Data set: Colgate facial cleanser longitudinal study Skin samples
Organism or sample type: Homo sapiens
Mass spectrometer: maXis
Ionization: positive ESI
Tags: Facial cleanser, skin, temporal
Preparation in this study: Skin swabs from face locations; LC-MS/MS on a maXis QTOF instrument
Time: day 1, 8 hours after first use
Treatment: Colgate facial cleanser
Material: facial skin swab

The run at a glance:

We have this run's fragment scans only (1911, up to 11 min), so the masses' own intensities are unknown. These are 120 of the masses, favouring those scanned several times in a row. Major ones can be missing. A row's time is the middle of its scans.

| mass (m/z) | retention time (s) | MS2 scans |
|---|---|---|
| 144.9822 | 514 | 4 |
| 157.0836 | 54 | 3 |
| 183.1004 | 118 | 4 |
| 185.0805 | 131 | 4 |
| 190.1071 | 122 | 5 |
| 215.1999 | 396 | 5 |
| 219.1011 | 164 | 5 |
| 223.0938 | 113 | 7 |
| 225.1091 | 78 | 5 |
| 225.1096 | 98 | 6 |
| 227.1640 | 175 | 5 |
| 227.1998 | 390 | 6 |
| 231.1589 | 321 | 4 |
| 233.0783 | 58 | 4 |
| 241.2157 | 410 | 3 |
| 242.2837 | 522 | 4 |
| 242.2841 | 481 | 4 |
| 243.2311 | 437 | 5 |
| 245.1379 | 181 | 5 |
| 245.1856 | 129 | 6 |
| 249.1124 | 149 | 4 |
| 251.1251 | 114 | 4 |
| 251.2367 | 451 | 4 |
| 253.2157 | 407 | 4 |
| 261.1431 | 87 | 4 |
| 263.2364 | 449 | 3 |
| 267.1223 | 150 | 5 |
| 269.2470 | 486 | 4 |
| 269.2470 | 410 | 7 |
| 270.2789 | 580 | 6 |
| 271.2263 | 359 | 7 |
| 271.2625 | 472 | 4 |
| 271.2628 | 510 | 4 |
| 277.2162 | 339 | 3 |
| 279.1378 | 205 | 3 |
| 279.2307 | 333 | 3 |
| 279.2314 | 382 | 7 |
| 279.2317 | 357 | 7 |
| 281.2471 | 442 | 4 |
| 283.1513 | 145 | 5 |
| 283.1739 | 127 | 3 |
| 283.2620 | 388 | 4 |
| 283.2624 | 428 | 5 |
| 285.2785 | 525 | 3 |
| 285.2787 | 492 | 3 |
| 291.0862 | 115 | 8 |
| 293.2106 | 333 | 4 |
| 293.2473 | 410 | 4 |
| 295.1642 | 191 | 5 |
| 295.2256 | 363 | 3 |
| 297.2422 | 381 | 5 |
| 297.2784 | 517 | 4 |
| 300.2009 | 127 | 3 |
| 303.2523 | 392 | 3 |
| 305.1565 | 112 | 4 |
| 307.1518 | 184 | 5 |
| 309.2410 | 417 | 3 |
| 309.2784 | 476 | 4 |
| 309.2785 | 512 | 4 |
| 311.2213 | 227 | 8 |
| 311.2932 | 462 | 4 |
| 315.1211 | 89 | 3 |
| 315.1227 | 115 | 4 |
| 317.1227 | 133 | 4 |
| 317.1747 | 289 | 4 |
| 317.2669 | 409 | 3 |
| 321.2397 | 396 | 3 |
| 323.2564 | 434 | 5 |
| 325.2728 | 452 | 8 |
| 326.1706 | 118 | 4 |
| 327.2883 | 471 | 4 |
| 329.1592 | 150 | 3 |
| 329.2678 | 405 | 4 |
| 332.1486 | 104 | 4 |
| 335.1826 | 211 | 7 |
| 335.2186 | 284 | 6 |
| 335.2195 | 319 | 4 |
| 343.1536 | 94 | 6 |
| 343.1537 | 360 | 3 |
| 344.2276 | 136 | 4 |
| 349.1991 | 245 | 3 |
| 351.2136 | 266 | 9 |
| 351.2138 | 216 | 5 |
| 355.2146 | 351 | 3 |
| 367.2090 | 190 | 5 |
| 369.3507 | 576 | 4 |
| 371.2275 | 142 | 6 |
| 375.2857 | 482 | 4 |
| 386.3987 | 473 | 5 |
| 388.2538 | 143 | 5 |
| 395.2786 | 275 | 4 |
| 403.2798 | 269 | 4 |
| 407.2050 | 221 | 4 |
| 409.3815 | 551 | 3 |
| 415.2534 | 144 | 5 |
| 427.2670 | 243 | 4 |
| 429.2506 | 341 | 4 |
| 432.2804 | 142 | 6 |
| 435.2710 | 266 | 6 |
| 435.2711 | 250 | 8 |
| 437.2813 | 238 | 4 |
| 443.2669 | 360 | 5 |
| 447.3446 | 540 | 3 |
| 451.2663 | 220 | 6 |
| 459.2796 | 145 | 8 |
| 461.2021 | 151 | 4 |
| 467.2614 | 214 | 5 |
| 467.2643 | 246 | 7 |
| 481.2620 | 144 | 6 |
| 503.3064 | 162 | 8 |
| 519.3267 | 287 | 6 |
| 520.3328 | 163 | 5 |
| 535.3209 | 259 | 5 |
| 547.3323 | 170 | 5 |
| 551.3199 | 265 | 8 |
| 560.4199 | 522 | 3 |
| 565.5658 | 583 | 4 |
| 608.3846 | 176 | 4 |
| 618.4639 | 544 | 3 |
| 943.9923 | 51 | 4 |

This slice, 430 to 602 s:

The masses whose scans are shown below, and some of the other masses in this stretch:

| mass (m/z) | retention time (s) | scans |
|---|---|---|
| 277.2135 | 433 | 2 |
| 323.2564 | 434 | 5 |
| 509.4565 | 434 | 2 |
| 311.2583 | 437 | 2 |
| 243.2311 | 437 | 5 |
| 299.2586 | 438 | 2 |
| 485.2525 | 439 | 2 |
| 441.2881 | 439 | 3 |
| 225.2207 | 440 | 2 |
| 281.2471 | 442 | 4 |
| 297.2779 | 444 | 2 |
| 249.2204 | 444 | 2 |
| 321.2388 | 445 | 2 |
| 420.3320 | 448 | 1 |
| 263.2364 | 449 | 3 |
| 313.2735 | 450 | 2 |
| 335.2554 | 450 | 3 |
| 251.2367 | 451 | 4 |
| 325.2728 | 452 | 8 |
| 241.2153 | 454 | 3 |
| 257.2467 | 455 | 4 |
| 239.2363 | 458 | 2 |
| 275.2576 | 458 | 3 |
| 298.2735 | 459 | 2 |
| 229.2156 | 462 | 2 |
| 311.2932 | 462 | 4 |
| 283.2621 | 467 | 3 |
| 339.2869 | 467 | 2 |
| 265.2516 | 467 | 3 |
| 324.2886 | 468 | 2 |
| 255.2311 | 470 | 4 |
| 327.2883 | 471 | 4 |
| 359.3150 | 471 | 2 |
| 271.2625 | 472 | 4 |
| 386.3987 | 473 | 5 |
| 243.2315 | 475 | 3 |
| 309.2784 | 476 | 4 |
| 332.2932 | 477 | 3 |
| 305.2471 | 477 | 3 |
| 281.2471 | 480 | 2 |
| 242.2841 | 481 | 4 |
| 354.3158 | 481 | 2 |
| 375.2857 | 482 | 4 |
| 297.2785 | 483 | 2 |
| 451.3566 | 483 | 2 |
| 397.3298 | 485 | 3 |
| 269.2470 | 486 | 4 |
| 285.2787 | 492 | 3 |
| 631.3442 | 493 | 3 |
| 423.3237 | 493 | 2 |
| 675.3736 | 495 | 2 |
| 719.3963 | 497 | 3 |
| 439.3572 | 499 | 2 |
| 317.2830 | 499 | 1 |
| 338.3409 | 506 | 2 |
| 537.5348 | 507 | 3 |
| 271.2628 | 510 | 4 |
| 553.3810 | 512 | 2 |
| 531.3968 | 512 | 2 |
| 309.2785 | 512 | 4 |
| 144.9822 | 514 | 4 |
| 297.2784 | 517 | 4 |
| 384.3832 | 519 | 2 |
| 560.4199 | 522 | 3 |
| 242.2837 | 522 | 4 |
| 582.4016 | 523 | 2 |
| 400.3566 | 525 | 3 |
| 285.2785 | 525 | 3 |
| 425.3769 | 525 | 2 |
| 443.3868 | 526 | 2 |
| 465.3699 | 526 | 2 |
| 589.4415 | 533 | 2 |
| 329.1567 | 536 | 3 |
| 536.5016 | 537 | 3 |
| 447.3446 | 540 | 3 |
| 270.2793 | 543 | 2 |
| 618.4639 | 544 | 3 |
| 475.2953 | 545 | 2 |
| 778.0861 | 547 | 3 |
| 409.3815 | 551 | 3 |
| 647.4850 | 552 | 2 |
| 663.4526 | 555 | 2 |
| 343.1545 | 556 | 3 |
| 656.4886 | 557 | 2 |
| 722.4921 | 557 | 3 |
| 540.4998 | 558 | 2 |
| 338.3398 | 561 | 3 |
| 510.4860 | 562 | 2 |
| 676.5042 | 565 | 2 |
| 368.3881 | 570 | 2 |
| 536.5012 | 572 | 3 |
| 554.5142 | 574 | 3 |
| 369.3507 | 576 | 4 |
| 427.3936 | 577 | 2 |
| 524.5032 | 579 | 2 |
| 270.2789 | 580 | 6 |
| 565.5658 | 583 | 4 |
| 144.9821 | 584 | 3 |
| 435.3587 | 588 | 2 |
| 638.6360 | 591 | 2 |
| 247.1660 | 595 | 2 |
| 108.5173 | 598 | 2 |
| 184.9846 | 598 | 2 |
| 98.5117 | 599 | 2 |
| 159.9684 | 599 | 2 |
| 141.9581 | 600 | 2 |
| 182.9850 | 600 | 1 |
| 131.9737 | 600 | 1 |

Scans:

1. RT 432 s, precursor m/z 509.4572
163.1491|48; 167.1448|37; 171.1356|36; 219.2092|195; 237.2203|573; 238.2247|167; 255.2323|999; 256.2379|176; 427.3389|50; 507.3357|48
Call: Composition C32H61O4+; not identified further. Confidence 1.00.
Peak formulas, by exact mass: m/z 255.2323 C16H31O2+ | m/z 237.2203 C16H29O+ | m/z 219.2092 C16H27+ | m/z 163.1491 C12H19+

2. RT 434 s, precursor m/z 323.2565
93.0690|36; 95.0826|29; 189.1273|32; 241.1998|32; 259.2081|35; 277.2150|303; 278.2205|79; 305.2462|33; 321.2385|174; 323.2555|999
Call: C18H36NaO3+; most likely C18H36O3 as [M+Na]+. No structure assigned. Confidence 0.92. Likely class: Fatty Acyls. This ion alone may not settle the call.
Peak formulas, by exact mass: m/z 323.2555 C18H36NaO3+ (precursor) | m/z 305.2462 C18H34NaO2+ loss of H2O | m/z 277.2150 C16H30NaO2+ loss of C2H6O | m/z 93.0690 C7H9+

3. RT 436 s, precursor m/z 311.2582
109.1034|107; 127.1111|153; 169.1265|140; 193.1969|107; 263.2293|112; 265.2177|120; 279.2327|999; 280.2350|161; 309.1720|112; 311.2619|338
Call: Composition C19H35O3+; not identified further. Confidence 0.91.
Peak formulas, by exact mass: m/z 279.2327 C18H31O2+ loss of CH4O | m/z 265.2177 C17H29O2+ loss of C2H6O | m/z 127.1111 C8H15O+

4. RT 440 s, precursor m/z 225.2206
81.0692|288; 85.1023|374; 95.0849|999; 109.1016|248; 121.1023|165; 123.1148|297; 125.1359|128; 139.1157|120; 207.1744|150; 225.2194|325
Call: Composition C15H29O+; not identified further. Confidence 1.00.
Peak formulas, by exact mass: m/z 225.2194 C15H29O+ (precursor) | m/z 121.1023 C9H13+ | m/z 109.1016 C8H13+ | m/z 95.0849 C7H11+ | m/z 85.1023 C6H13+ | m/z 81.0692 C6H9+

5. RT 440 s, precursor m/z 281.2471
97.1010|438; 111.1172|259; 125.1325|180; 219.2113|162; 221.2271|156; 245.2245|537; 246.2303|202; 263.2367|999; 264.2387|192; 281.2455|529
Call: Composition C18H33O2+; not identified further. Confidence 1.00. Likely class: Fatty Acyls.
Peak formulas, by exact mass: m/z 281.2455 C18H33O2+ (precursor) | m/z 263.2367 C18H31O+ loss of H2O | m/z 245.2245 C18H29+ loss of 2 H2O | m/z 221.2271 C16H29+ loss of C2H4O2 | m/z 219.2113 C16H27+ loss of C2H6O2 | m/z 125.1325 C9H17+ | m/z 111.1172 C8H15+ | m/z 97.1010 C7H13+

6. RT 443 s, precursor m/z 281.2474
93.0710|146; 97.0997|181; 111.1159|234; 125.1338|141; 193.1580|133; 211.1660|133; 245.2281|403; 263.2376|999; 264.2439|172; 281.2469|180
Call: Composition C18H33O2+; not identified further. Confidence 1.00.
Peak formulas, by exact mass: m/z 281.2469 C18H33O2+ (precursor) | m/z 263.2376 C18H31O+ loss of H2O | m/z 245.2281 C18H29+ loss of 2 H2O | m/z 193.1580 C13H21O+ loss of C5H12O | m/z 111.1159 C8H15+ | m/z 93.0710 C7H9+

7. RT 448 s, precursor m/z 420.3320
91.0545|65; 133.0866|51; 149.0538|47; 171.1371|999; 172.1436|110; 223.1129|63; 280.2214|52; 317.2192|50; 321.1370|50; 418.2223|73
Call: Composition C22H46NO6+; not identified further. This ion alone may not settle the call. Confidence 0.90.
Peak formulas, by exact mass: m/z 171.1371 C10H19O2+ | m/z 91.0545 C7H7+

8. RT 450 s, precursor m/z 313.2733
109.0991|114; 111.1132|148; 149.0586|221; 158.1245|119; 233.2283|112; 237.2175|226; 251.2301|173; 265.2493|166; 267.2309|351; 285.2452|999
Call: Composition C19H37O3+; not identified further.

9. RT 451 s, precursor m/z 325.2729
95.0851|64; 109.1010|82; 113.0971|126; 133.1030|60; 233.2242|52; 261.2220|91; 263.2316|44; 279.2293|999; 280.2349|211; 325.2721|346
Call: C20H37O3+; most likely C20H36O3 as [M+H]+. No structure assigned. Confidence 0.87.
Peak formulas, by exact mass: m/z 325.2721 C20H37O3+ (precursor) | m/z 279.2293 C18H31O2+ loss of C2H6O | m/z 261.2220 C18H29O+ | m/z 233.2242 C17H29+ loss of C3H8O3 | m/z 113.0971 C7H13O+ | m/z 109.1010 C8H13+ | m/z 95.0851 C7H11+

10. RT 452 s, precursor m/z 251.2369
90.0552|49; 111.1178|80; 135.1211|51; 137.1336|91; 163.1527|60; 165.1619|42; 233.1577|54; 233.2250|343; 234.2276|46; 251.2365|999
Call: Composition C17H31O+; not identified further. Confidence 0.99.
Peak formulas, by exact mass: m/z 251.2365 C17H31O+ (precursor) | m/z 233.2250 C17H29+ loss of H2O | m/z 137.1336 C10H17+ | m/z 111.1178 C8H15+

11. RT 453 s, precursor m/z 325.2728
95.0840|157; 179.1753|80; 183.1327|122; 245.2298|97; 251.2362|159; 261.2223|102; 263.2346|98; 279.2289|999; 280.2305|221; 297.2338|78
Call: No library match. Formula: undetermined.

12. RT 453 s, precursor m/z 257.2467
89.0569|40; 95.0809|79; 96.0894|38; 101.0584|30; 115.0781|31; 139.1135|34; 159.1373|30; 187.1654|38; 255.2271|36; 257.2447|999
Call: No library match. Formula: undetermined.

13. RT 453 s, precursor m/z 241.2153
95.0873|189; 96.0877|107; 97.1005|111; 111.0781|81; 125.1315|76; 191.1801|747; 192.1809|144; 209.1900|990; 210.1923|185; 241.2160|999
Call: C15H29O2+; most likely C15H28O2 as [M+H]+. No structure assigned. A better scan would help confirm this. Confidence 0.88.
Peak formulas, by exact mass: m/z 241.2160 C15H29O2+ (precursor) | m/z 209.1900 C14H25O+ loss of CH4O | m/z 191.1801 C14H23+ | m/z 125.1315 C9H17+ | m/z 97.1005 C7H13+

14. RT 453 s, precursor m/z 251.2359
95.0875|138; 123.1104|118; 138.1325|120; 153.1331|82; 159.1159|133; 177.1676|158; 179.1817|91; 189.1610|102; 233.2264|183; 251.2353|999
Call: Best ion formula, uncertain: C17H31O+.

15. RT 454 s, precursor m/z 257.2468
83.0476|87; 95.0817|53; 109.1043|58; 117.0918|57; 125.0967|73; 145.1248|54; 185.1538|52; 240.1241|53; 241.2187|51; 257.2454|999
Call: C16H33O2+; most likely C16H32O2 as [M+H]+. No structure assigned.

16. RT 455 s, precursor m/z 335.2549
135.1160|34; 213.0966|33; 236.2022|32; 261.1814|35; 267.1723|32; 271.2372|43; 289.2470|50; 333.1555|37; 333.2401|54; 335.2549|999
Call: Best ion formula, uncertain: C21H35O3+. A better scan would help confirm this.

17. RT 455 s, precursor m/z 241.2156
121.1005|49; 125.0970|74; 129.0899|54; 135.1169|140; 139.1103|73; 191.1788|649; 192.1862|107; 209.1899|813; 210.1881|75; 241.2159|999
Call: A weak lead: FA 14:1 methyl ester, C15H28O2, [M+H]+. Confidence 0.51.
Peak formulas, by exact mass: m/z 241.2159 C15H29O2+ (precursor) | m/z 209.1899 C14H25O+ loss of CH4O | m/z 191.1788 C14H23+ | m/z 139.1103 C9H15O+ | m/z 129.0899 C7H13O2+ | m/z 125.0970 C8H13O+ | m/z 121.1005 C9H13+

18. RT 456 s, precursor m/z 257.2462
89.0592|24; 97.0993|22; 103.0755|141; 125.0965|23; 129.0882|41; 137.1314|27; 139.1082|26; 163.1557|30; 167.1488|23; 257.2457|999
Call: C16H33O2+; most likely C16H32O2 as [M+H]+. No structure assigned.

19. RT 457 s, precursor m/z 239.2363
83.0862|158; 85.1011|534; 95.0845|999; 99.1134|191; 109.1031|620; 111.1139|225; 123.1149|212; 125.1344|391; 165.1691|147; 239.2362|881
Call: Composition C16H31O+; not identified further. A better scan would help confirm this.

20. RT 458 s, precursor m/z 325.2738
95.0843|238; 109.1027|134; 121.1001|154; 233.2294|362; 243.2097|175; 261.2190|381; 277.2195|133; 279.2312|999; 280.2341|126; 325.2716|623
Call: C20H37O3+; most likely C20H36O3 as [M+H]+. No structure assigned. Confidence 0.80.
Peak formulas, by exact mass: m/z 325.2716 C20H37O3+ (precursor) | m/z 279.2312 C18H31O2+ loss of C2H6O | m/z 261.2190 C18H29O+ | m/z 243.2097 C18H27+ | m/z 121.1001 C9H13+ | m/z 95.0843 C7H11+

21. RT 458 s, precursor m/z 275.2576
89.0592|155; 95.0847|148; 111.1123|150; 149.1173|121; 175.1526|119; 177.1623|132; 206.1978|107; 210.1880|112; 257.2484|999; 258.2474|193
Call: Best ion formula, uncertain: C16H35O3+. A better scan would help confirm this. Confidence 0.71.
Peak formulas, by exact mass: m/z 257.2484 C16H33O2+ loss of H2O | m/z 177.1623 C13H21+ | m/z 149.1173 C7H17O3+ | m/z 95.0847 C7H11+

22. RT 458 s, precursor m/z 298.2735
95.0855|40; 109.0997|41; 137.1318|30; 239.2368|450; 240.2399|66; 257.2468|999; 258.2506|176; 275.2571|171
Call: Composition C18H36NO2+; not identified further. Confidence 0.95.
Peak formulas, by exact mass: m/z 257.2468 C16H33O2+ loss of C2H3N | m/z 239.2368 C16H31O+ loss of C2H5NO | m/z 95.0855 C7H11+

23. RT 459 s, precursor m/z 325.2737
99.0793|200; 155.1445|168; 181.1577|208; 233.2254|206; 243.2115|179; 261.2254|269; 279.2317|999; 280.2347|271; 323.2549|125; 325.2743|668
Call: Composition C20H37O3+; not identified further. Confidence 0.97. Likely class: Fatty Acyls.
Peak formulas, by exact mass: m/z 325.2743 C20H37O3+ (precursor) | m/z 279.2317 C18H31O2+ loss of C2H6O | m/z 243.2115 C18H27+ | m/z 233.2254 C17H29+ loss of C3H8O3 | m/z 181.1577 C12H21O+ | m/z 99.0793 C6H11O+

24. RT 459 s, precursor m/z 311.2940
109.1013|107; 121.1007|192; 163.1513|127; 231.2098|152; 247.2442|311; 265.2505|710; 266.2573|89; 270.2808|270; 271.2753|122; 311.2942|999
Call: Composition C20H39O2+; not identified further. Confidence 0.94.
Peak formulas, by exact mass: m/z 311.2942 C20H39O2+ (precursor) | m/z 265.2505 C18H33O+ loss of C2H6O | m/z 231.2098 C17H27+ | m/z 121.1007 C9H13+ | m/z 109.1013 C8H13+

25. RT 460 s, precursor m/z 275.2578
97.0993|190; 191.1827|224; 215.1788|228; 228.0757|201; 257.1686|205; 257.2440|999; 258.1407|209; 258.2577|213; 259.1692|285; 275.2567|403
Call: Best ion formula, uncertain: C16H35O3+. A better scan would help confirm this.

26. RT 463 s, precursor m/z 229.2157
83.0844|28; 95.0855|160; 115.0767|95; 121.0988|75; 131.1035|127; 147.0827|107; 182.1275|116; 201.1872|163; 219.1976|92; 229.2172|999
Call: Best ion formula, uncertain: C14H29O2+.

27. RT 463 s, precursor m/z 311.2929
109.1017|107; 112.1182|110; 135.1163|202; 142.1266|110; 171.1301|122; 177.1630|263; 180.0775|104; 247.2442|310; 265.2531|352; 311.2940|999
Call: C20H39O2+; most likely C20H38O2 as [M+H]+. No structure assigned.

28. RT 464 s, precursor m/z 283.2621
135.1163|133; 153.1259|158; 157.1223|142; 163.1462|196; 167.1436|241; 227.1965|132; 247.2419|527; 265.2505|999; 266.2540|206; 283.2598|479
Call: Composition C18H35O2+; not identified further. Confidence 1.00.
Peak formulas, by exact mass: m/z 283.2598 C18H35O2+ (precursor) | m/z 265.2505 C18H33O+ loss of H2O | m/z 247.2419 C18H31+ loss of 2 H2O | m/z 167.1436 C11H19O+ | m/z 157.1223 C9H17O2+ | m/z 153.1259 C10H17O+ | m/z 135.1163 C10H15+

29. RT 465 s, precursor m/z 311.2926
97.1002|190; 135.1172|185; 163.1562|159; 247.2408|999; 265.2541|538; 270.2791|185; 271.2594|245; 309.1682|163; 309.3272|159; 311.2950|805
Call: Likely the lipid FA 18:1 ethyl ester (C20H38O2, [M+H]+).

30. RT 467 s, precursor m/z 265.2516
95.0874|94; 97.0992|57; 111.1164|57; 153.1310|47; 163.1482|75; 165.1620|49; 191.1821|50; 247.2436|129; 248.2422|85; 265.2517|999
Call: Composition C18H33O+; not identified further. Possibly formed in the source.

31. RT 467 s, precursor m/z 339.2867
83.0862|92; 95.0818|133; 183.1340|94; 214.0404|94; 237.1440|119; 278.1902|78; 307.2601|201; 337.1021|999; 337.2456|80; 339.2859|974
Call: Best ion formula, uncertain: C21H39O3+. A better scan would help confirm this. Much of the strong signal is not assigned to this ion.

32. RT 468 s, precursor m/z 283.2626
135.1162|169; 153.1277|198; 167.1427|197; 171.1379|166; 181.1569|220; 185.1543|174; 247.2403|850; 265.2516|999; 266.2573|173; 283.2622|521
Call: Composition C18H35O2+; not identified further. Confidence 1.00.
Peak formulas, by exact mass: m/z 283.2622 C18H35O2+ (precursor) | m/z 265.2516 C18H33O+ loss of H2O | m/z 247.2403 C18H31+ loss of 2 H2O | m/z 185.1543 C11H21O2+ loss of C7H14 | m/z 171.1379 C10H19O2+ | m/z 167.1427 C11H19O+ | m/z 153.1277 C10H17O+ | m/z 135.1162 C10H15+

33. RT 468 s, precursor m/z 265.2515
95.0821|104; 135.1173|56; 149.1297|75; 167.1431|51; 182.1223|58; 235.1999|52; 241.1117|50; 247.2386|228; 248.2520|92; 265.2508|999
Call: Composition C18H33O+; not identified further. Possibly formed in the source.

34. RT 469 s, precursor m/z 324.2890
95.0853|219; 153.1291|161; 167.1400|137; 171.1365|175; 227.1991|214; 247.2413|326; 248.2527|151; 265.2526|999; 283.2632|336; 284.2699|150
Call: Composition C20H38NO2+; not identified further. Confidence 0.95.
Peak formulas, by exact mass: m/z 283.2632 C18H35O2+ loss of C2H3N | m/z 265.2526 C18H33O+ loss of C2H5NO | m/z 247.2413 C18H31+ loss of C2H7NO2 | m/z 227.1991 C14H27O2+ loss of C6H11N | m/z 171.1365 C10H19O2+ | m/z 95.0853 C7H11+

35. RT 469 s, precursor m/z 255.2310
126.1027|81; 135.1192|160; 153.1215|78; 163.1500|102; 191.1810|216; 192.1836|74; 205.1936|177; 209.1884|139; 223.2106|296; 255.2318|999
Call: Composition C16H31O2+; not identified further.

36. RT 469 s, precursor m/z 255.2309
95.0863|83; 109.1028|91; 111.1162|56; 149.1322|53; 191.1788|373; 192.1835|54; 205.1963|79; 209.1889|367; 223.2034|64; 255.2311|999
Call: Composition C16H31O2+; not identified further. Confidence 1.00. Likely class: Fatty Acyls.
Peak formulas, by exact mass: m/z 255.2311 C16H31O2+ (precursor) | m/z 209.1889 C14H25O+ loss of C2H6O | m/z 205.1963 C15H25+ | m/z 191.1788 C14H23+ | m/z 111.1162 C8H15+ | m/z 95.0863 C7H11+

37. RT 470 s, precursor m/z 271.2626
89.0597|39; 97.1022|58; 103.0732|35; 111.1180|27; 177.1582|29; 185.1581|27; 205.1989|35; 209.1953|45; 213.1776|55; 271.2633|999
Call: C17H35O2+; most likely C17H34O2 as [M+H]+. No structure assigned.

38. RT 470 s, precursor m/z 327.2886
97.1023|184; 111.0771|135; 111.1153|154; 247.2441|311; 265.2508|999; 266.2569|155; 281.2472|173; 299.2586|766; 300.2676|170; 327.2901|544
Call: Best ion formula, uncertain: C20H39O3+. Confidence 0.84.
Peak formulas, by exact mass: m/z 327.2901 C20H39O3+ (precursor) | m/z 299.2586 C18H35O3+ loss of C2H4 | m/z 281.2472 C18H33O2+ loss of C2H6O | m/z 265.2508 C18H33O+ loss of C2H6O2 | m/z 97.1023 C7H13+

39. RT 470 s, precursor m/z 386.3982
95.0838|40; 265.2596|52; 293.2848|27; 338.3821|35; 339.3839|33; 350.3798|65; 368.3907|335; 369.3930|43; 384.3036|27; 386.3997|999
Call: Composition C24H52NO2+; not identified further. Confidence 0.93.
Peak formulas, by exact mass: m/z 386.3997 C24H52NO2+ (precursor) | m/z 368.3907 C24H50NO+ loss of H2O | m/z 350.3798 C24H48N+ loss of 2 H2O

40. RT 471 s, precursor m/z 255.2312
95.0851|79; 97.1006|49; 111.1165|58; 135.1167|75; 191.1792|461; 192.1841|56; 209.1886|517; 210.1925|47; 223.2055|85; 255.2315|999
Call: Composition C16H31O2+; not identified further. Confidence 1.00. Likely class: Fatty Acyls.
Peak formulas, by exact mass: m/z 255.2315 C16H31O2+ (precursor) | m/z 223.2055 C15H27O+ loss of CH4O | m/z 209.1886 C14H25O+ loss of C2H6O | m/z 191.1792 C14H23+ | m/z 135.1167 C10H15+ | m/z 111.1165 C8H15+ | m/z 97.1006 C7H13+ | m/z 95.0851 C7H11+

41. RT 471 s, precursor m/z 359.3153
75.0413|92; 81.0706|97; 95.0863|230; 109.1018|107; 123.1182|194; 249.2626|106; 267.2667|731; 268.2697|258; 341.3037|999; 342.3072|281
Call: C21H43O4+; most likely C21H42O4 as [M+H]+. No structure assigned. A better scan would help confirm this. Confidence 0.91.
Peak formulas, by exact mass: m/z 341.3037 C21H41O3+ loss of H2O | m/z 267.2667 C18H35O+ loss of C3H8O3 | m/z 109.1018 C8H13+ | m/z 95.0863 C7H11+ | m/z 81.0706 C6H9+

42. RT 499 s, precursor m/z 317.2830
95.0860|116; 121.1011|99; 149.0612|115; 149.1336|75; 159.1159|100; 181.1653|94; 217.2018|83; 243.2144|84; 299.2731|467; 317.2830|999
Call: Composition C22H37O+; not identified further. Confidence 0.96.
Peak formulas, by exact mass: m/z 317.2830 C22H37O+ (precursor) | m/z 299.2731 C22H35+ loss of H2O | m/z 159.1159 C12H15+ | m/z 121.1011 C9H13+ | m/z 95.0860 C7H11+

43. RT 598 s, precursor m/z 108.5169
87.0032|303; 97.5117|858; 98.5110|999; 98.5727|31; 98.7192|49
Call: Likely inorganic or metal-containing ion. A better scan would help confirm this. Confidence 0.78.

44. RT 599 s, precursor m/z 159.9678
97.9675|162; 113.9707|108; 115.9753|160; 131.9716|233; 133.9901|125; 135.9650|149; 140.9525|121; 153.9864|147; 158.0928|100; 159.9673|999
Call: Likely inorganic or metal-containing ion. A better scan would help confirm this. Confidence 0.63.

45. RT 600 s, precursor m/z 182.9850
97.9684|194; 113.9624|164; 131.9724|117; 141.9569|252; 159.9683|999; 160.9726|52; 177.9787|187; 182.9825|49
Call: Likely inorganic or metal-containing ion. Confidence 0.80.

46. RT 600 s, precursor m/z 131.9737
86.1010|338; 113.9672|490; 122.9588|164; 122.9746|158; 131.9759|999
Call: Likely inorganic or metal-containing ion. Confidence 0.80.

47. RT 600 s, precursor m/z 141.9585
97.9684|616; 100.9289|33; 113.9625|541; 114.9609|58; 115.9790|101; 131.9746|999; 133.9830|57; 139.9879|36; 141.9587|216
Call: Likely inorganic or metal-containing ion. Confidence 0.80.

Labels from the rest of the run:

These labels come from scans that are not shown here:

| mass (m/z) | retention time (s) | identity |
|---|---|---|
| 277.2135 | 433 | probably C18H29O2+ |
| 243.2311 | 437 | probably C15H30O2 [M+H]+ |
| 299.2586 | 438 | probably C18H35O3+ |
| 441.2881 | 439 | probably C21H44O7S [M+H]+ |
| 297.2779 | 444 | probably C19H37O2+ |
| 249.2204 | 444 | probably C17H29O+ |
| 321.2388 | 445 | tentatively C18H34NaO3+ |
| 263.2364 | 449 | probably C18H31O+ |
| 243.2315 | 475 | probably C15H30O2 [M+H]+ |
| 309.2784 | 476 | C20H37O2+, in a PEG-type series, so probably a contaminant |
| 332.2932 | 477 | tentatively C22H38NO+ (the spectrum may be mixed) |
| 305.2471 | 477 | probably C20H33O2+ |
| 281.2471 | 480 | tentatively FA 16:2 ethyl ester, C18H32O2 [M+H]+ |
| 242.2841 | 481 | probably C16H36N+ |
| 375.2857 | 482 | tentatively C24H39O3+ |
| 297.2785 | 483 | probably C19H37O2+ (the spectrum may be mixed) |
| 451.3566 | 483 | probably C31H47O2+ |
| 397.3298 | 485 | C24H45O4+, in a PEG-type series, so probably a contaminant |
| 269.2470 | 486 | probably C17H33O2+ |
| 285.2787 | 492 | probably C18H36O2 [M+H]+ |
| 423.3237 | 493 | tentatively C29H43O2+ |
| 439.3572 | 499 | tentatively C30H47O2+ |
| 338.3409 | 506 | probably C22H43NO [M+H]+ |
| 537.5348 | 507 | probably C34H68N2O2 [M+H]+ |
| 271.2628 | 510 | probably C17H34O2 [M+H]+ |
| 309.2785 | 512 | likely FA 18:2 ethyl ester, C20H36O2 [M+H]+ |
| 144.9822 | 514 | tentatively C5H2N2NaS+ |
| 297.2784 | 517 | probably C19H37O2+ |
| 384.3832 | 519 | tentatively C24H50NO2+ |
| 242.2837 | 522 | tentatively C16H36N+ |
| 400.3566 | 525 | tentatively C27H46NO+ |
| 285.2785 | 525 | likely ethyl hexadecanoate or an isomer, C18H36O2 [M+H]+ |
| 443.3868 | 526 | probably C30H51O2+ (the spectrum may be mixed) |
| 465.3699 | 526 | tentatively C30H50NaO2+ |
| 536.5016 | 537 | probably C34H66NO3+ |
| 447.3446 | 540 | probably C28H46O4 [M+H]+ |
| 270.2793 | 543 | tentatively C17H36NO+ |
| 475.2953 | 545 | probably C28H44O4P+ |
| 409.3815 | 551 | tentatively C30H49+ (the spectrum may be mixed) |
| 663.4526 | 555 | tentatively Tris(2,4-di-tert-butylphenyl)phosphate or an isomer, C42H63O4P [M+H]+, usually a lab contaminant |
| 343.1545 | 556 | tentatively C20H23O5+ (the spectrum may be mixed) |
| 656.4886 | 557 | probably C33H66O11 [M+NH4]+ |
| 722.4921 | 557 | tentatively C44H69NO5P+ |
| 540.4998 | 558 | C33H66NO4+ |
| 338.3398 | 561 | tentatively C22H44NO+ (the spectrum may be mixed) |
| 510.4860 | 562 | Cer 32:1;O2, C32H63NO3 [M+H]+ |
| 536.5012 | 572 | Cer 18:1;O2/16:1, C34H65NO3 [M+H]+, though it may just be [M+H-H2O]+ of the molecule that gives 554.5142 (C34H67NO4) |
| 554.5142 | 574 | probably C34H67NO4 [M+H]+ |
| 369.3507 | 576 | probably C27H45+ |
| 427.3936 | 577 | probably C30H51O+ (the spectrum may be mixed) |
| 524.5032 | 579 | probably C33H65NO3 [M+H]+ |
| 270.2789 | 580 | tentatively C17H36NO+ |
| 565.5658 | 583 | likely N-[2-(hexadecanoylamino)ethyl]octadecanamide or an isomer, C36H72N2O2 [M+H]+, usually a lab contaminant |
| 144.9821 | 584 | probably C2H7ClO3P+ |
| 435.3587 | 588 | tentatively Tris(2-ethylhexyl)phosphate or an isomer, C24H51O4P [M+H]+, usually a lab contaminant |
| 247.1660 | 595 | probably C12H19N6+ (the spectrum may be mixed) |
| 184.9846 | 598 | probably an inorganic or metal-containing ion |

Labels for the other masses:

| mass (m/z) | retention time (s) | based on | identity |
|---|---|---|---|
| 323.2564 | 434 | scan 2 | probably C18H36O3 [M+Na]+ |
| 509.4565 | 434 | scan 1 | C32H61O4+ |
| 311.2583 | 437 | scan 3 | C19H35O3+ |
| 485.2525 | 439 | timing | probably [M+2Na-H]+ of the molecule that gives 441.2881 (C21H44O7S) |
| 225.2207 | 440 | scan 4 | C15H29O+ |
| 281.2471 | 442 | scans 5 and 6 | C18H33O2+ |
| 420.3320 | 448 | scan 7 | probably C22H46NO6+ |
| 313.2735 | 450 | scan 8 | probably C19H37O3+ |
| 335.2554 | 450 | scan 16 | tentatively C21H35O3+ |
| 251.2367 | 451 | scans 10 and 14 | C17H31O+ |
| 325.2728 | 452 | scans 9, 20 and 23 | probably C20H36O3 [M+H]+ |
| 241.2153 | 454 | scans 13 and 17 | tentatively FA 14:1 methyl ester, C15H28O2 [M+H]+ |
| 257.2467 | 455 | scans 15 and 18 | probably C16H32O2 [M+H]+ |
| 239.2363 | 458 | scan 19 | probably C16H31O+ |
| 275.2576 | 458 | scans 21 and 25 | tentatively C16H35O3+ |
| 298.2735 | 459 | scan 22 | C18H36NO2+ |
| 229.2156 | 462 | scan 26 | tentatively C14H29O2+ |
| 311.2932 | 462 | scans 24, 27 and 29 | likely FA 18:1 ethyl ester, C20H38O2 [M+H]+ |
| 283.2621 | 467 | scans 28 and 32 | C18H35O2+ |
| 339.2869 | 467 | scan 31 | tentatively C21H39O3+ (the spectrum may be mixed) |
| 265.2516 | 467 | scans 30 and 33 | probably C18H33O+, in a PEG-type series, so probably a contaminant |
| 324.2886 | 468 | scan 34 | C20H38NO2+ |
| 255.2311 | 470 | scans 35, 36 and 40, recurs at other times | probably C16H31O2+ (perhaps background, or a peak's tail) |
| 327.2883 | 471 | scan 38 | tentatively C20H39O3+ |
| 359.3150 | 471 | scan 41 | probably C21H42O4 [M+H]+ |
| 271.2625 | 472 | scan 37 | probably C17H34O2 [M+H]+ |
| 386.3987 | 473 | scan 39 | C24H52NO2+ |
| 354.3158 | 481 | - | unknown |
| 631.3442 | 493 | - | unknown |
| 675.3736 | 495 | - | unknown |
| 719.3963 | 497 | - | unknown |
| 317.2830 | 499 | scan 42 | C22H37O+ |
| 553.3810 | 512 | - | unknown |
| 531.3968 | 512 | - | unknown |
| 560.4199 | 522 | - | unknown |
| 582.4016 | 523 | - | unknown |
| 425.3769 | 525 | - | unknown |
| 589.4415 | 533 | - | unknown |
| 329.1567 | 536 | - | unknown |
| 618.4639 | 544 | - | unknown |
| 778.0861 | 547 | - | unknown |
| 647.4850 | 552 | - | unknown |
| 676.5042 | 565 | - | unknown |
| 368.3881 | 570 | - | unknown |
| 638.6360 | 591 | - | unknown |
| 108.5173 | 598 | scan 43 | probably an inorganic or metal-containing ion |
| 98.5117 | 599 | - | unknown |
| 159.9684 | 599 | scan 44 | probably an inorganic or metal-containing ion |
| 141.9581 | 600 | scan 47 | probably an inorganic or metal-containing ion |
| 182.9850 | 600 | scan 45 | probably an inorganic or metal-containing ion |
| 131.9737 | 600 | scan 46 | probably an inorganic or metal-containing ion |

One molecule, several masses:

- At 439 s, 2 masses probably come from one molecule, C21H44O7S: 441.2881 [M+H]+ and 485.2525 [M+2Na-H]+.